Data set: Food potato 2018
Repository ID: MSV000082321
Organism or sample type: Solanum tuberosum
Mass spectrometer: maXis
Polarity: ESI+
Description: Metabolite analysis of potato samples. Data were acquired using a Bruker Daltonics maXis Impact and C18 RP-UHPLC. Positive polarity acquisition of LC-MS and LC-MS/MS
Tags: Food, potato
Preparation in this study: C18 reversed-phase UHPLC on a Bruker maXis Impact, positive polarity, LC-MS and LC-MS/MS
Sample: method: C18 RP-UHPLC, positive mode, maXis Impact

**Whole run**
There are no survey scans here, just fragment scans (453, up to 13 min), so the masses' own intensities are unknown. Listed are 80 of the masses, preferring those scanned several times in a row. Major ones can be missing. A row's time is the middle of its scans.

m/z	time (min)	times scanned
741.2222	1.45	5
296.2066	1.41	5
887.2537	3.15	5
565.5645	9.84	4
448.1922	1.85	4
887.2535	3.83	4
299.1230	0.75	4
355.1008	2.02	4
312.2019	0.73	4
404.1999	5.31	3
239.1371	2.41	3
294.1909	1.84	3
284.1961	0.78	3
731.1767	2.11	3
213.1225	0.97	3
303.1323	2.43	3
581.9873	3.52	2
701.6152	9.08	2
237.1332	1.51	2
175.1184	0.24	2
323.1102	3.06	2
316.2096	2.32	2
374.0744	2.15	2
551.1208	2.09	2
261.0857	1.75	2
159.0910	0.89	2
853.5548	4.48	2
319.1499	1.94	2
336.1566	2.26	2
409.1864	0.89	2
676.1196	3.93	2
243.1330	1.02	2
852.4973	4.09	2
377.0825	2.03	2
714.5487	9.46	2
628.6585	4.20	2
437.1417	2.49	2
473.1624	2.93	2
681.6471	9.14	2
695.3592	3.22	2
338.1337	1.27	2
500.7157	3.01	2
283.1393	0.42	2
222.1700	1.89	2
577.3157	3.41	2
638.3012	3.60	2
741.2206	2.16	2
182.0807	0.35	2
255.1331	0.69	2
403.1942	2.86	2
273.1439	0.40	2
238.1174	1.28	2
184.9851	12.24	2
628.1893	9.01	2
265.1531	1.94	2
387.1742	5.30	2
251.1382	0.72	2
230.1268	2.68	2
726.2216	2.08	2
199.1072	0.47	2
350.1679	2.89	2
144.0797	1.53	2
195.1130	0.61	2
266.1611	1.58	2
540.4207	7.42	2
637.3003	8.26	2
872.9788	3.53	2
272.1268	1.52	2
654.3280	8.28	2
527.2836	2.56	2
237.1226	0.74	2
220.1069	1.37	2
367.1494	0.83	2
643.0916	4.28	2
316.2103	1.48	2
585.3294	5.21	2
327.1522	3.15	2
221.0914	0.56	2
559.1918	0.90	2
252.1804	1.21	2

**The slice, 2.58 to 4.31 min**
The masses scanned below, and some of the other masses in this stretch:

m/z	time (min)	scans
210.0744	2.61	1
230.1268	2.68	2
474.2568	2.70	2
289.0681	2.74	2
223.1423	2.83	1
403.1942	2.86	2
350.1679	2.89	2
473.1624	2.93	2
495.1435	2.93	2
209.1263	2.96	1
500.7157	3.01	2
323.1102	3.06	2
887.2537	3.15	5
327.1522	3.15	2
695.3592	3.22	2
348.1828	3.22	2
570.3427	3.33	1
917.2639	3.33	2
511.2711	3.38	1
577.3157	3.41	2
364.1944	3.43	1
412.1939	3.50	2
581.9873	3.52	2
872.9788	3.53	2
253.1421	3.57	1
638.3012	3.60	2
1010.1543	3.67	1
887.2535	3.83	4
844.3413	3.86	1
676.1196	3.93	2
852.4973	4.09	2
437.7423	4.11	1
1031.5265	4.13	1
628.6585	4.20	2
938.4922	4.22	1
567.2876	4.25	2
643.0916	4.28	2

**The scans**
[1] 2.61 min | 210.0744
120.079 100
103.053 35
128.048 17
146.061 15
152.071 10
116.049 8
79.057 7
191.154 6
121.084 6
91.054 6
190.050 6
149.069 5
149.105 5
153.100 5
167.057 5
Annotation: Likely formula C10H11NO4 ([M+H]+, ion C10H12NO4+). Estimated probability 0.96.
Peaks: 152.071 C8H10NO2+ | 128.048 C9H6N+ | 120.079 C8H10N+ | 116.049 C8H6N+ | 103.053 C8H7+ | 91.054 C7H7+
Chance of each structure for C10H11NO4 [M+H]+: 2-(carboxyamino)-3-phenylpropanoic acid, O=C(O)NC(Cc1ccccc1)C(=O)O 10% | other 90%

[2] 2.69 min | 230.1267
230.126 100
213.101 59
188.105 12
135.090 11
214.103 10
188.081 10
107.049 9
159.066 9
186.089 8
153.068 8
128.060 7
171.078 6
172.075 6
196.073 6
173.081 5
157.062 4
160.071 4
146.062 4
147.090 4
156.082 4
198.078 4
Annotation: Ion formula C13H16N3O+; adduct and structure open. Estimated probability 0.99.
Peaks: 230.126 C13H16N3O+ (precursor) | 213.101 C13H13N2O+ | 188.105 C12H14NO+ | 188.081 C10H10N3O+ | 186.089 C12H12NO+ | 172.075 C11H10NO+ | 153.068 C12H9+ | 147.090 C9H11N2+ | 135.090 C8H11N2+ | 107.049 C7H7O+
Chance of each structure for C13H15N3O [M+H]+: (6-methoxy-3,4-dihydro-2H-carbazol-1-yl)hydrazine, COc1ccc2c(c1)=C1CCCC(NN)=C1N=2 18% | other 82%

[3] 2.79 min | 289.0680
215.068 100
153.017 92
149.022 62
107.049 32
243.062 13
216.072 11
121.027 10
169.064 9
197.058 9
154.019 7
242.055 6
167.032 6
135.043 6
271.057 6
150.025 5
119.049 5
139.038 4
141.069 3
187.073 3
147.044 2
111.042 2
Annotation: Likely formula C15H12O6 ([M+H]+, ion C15H13O6+). Estimated probability 1.00.
Peaks: 271.057 C15H11O5+ | 243.062 C14H11O4+ | 215.068 C13H11O3+ | 197.058 C13H9O2+ | 169.064 C12H9O+ | 167.032 C8H7O4+ | 153.017 C7H5O4+ | 149.022 C8H5O3+ | 139.038 C7H7O3+ | 135.043 C8H7O2+ | 121.027 C7H5O2+ | 119.049 C8H7O+ | 107.049 C7H7O+
Chance of each structure for C15H12O6 [M+H]+: Dihydrokaempferol, O=C1c2c(O)cc(O)cc2OC(c2ccc(O)cc2)C1O 23% | 2-hydroxy-2,3-dihydrogenistein, O=C1c2c(O)cc(O)cc2OC(O)C1c1ccc(O)cc1 4% | other 73%

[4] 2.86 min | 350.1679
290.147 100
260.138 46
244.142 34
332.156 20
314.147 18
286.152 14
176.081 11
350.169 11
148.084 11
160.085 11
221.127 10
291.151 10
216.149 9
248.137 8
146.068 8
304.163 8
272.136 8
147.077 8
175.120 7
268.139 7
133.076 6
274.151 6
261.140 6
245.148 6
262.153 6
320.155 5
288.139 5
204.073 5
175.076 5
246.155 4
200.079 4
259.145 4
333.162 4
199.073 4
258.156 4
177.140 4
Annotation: Likely formula C17H23N3O5 ([M+H]+, ion C17H24N3O5+). Estimated probability 0.94.
Peaks: 350.169 C17H24N3O5+ (precursor) | 332.156 C17H22N3O4+ | 320.155 C16H22N3O4+ | 314.147 C17H20N3O3+ | 304.163 C16H22N3O3+ | 290.147 C15H20N3O3+ | 286.152 C16H20N3O2+ | 272.136 C15H18N3O2+ | 262.153 C14H20N3O2+ | 260.138 C14H18N3O2+ | 248.137 C13H18N3O2+ | 245.148 C11H21N2O4+ | 244.142 C14H18N3O+ | 221.127 C12H17N2O2+ | 216.149 C13H18N3+ | 200.079 C11H10N3O+ | 176.081 C9H10N3O+ | 175.120 C11H15N2+ | 175.076 C11H11O2+ | 160.085 C9H10N3+ | 147.077 C5H11N2O3+ | 133.076 C8H9N2+

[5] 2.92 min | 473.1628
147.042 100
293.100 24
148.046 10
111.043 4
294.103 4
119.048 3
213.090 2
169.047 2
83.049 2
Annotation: Likely formula C21H28O12 ([M+H]+, ion C21H29O12+). Estimated probability 0.94.
Peaks: 293.100 C15H17O6+ | 147.042 C9H7O2+ | 111.043 C6H7O2+
Chance of each structure for C21H28O12 [M+H]+: CC1OC(OCC2OC(O)C(O)C(O)C2O)C(O)C(O)C1OC(=O)C=Cc1ccc(O)cc1 (in silico) 10% | CC1OC(OCC2OC(O)C(O)C(O)C2O)C(OC(=O)C=Cc2ccc(O)cc2)C(O)C1O (in silico) 5% | other 85%

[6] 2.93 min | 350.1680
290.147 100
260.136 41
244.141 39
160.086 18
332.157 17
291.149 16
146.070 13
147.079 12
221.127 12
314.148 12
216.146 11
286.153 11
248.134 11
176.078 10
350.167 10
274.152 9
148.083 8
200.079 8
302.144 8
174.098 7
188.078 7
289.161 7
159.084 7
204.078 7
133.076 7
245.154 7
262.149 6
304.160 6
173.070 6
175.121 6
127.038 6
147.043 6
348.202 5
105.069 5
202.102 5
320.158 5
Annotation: Likely formula C17H23N3O5 ([M+H]+, ion C17H24N3O5+). Estimated probability 0.92.
Peaks: 350.167 C17H24N3O5+ (precursor) | 332.157 C17H22N3O4+ | 320.158 C16H22N3O4+ | 314.148 C17H20N3O3+ | 290.147 C15H20N3O3+ | 286.153 C16H20N3O2+ | 274.152 C15H20N3O2+ | 260.136 C14H18N3O2+ | 245.154 C16H21O2+ | 221.127 C12H17N2O2+ | 200.079 C11H10N3O+ | 175.121 C11H15N2+ | 173.070 C10H9N2O+ | 160.086 C9H10N3+ | 147.079 C10H11O+ | 147.043 C9H7O2+ | 146.070 C8H8N3+ | 133.076 C8H9N2+ | 127.038 C6H7O3+ | 105.069 C8H9+

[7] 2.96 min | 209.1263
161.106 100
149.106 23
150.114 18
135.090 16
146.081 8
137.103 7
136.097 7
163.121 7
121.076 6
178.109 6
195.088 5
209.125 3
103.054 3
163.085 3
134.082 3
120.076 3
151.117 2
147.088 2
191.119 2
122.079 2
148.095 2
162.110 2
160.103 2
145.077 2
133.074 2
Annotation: Ion formula C11H17N2O2+; adduct and structure open. Estimated probability 0.99.
Peaks: 163.121 C10H15N2+ | 161.106 C10H13N2+ | 149.106 C9H13N2+ | 135.090 C8H11N2+ | 121.076 C7H9N2+

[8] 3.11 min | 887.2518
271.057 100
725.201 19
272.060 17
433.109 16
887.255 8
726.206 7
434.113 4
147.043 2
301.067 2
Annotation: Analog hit: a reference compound | COc1cc(-c2[o+]c3cccc(OC4OC(CO)C(O)C(O)C4O)c3cc2OC2OC(COC3OC(C)C(OC(=O)C=Cc4ccc(O)cc4)C(O)C3O)C(O)C(O)C2O)cc(O)c1O | [M]+ | delta -30.0106 | -CH2O. Ion formula C42H47O21+.
Peaks: 887.255 C42H47O21+ (precursor) | 725.201 C36H37O16+ | 301.067 C16H13O6+ | 271.057 C15H11O5+ | 147.043 C9H7O2+

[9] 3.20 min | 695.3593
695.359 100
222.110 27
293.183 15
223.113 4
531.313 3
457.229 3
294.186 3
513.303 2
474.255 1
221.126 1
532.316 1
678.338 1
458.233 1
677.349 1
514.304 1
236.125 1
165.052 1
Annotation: Likely formula C37H50N4O9 ([M+H]+, ion C37H51N4O9+). Estimated probability 0.99. Likely class: Phenols.
Peaks: 695.359 C37H51N4O9+ (precursor) | 474.255 C25H36N3O6+ | 222.110 C12H16NO3+ | 221.126 C12H17N2O2+
Chance of each structure for C37H50N4O9 [M+H]+: NCCCN(CCCCN(CCCNC(=O)CCc1ccc(O)c(O)c1)C(=O)CCc1ccc(O)c(O)c1)C(=O)CCc1ccc(O)c(O)c1 19% | O=C(CCc1ccc(O)c(O)c1)NCCCNCCCCN(CCCNC(=O)CCc1ccc(O)c(O)c1)C(=O)CCc1ccc(O)c(O)c1 (in silico) 19% | other 62%

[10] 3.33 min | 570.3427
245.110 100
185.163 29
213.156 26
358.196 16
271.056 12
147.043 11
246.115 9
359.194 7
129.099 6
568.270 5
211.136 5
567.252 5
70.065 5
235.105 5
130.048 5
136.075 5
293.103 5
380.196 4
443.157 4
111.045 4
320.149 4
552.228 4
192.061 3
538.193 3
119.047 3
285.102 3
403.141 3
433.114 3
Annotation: Likely formula C27H47N5O8 ([M+H]+, ion C27H48N5O8+). Estimated probability 0.95. Likely class: Polypeptides.
Peaks: 359.194 C15H27N4O6+ | 358.196 C16H28N3O6+ | 185.163 C10H21N2O+ | 147.043 C9H7O2+ | 136.075 C8H10NO+ | 130.048 C5H8NO3+ | 70.065 C4H8N+

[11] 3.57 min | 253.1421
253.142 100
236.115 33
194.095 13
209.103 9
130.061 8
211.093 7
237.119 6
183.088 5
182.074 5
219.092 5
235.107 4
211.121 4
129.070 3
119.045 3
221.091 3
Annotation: Likely formula C15H16N4 ([M+H]+, ion C15H17N4+). Estimated probability 0.92.
Peaks: 253.142 C15H17N4+ (precursor) | 236.115 C15H14N3+ | 211.121 C14H15N2+ | 194.095 C14H12N+ | 129.070 C10H9+

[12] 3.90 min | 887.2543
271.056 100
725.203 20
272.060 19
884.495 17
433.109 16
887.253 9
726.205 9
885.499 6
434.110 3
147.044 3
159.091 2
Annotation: Likely formula C42H47O21 ([M]+, ion C42H47O21+). Estimated probability 0.91.
Peaks: 887.253 C42H47O21+ (precursor) | 725.203 C36H37O16+ | 271.056 C15H11O5+
Chance of each structure for C42H47O21 [M]+: Pelargonidin 3-(4'''-p-coumarylrutinoside)-5-glucoside, CC1OC(OCC2OC(Oc3cc4c(OC5OC(CO)C(O)C(O)C5O)cc(O)cc4[o+]c3-c3ccc(O)cc3)C(O)C(O)C2O)C(O)C(O)C1OC(=O)C=Cc1ccc(O)cc1 46% | other 54%

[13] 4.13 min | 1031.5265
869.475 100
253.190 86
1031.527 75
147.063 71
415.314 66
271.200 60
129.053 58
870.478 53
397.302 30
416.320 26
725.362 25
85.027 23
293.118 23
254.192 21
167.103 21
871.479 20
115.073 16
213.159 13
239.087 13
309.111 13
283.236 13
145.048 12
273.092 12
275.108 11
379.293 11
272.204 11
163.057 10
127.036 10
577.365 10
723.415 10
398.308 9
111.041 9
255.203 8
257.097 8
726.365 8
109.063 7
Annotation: Ion formula C51H83O21+; adduct and structure open. This scan alone may not settle the call.

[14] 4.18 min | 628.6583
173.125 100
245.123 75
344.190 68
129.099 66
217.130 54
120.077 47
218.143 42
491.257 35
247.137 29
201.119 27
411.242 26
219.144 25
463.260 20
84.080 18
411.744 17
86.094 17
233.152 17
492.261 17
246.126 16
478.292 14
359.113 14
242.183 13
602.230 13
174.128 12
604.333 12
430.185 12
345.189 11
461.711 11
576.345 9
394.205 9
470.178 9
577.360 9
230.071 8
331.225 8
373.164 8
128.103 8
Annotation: By mass alone: 84.080 C5H10N+. Often a marker: 84.080 (lysine or pipecolate immonium); isomers are possible. Formula: undetermined. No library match.

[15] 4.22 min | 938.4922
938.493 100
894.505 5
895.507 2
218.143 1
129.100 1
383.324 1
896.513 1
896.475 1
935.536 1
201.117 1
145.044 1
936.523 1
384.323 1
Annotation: Neutral losses: C2H2O to 896.475, CO2 to 894.505. Formula: undetermined. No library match.

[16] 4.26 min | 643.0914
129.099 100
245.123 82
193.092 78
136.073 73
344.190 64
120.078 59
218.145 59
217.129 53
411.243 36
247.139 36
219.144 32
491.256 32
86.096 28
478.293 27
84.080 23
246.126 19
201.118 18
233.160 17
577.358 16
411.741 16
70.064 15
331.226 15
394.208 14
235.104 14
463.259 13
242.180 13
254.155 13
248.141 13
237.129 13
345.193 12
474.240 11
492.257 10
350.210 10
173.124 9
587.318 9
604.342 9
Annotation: By mass alone: 86.096 C5H12N+, 84.080 C5H10N+, 70.064 C4H8N+. Often a marker: 86.096 (leucine or isoleucine immonium), 84.080 (lysine or pipecolate immonium), 70.064 (proline immonium); isomers are possible. Formula: undetermined. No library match.

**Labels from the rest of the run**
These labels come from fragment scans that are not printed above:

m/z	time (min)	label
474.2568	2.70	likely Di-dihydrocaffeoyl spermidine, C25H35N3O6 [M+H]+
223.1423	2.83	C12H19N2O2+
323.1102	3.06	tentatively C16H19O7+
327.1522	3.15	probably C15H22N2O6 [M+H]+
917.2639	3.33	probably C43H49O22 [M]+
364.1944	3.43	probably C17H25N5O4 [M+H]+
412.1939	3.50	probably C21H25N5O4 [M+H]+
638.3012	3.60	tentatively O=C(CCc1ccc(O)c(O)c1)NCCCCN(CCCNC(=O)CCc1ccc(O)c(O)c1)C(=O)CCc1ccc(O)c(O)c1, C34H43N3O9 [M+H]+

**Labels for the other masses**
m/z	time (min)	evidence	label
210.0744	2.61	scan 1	probably C10H11NO4 [M+H]+
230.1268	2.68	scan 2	C13H16N3O+
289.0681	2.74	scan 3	probably C15H12O6 [M+H]+
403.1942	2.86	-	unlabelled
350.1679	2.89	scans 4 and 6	probably C17H23N3O5 [M+H]+
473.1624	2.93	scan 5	probably C21H28O12 [M+H]+
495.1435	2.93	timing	probably [M+Na]+ of the molecule that gives 473.1624 (C21H28O12)
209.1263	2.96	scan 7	C11H17N2O2+
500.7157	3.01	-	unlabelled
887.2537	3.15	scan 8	C42H47O21+
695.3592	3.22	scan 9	probably C37H50N4O9 [M+H]+
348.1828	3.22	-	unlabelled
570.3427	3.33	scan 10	probably C27H47N5O8 [M+H]+
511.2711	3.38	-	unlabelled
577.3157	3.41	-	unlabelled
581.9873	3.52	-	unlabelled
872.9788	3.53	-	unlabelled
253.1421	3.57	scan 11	probably C15H16N4 [M+H]+
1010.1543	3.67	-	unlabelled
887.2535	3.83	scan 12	probably C42H47O21 [M]+
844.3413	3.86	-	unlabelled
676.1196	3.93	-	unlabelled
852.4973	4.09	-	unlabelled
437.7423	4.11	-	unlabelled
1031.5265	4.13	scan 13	probably C51H83O21+
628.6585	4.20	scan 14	unlabelled
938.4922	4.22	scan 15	unlabelled
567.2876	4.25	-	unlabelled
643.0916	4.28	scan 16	unlabelled

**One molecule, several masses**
- At 2.93 min, 2 masses probably come from one molecule, C21H28O12: 473.1624 [M+H]+ and 495.1435 [M+Na]+.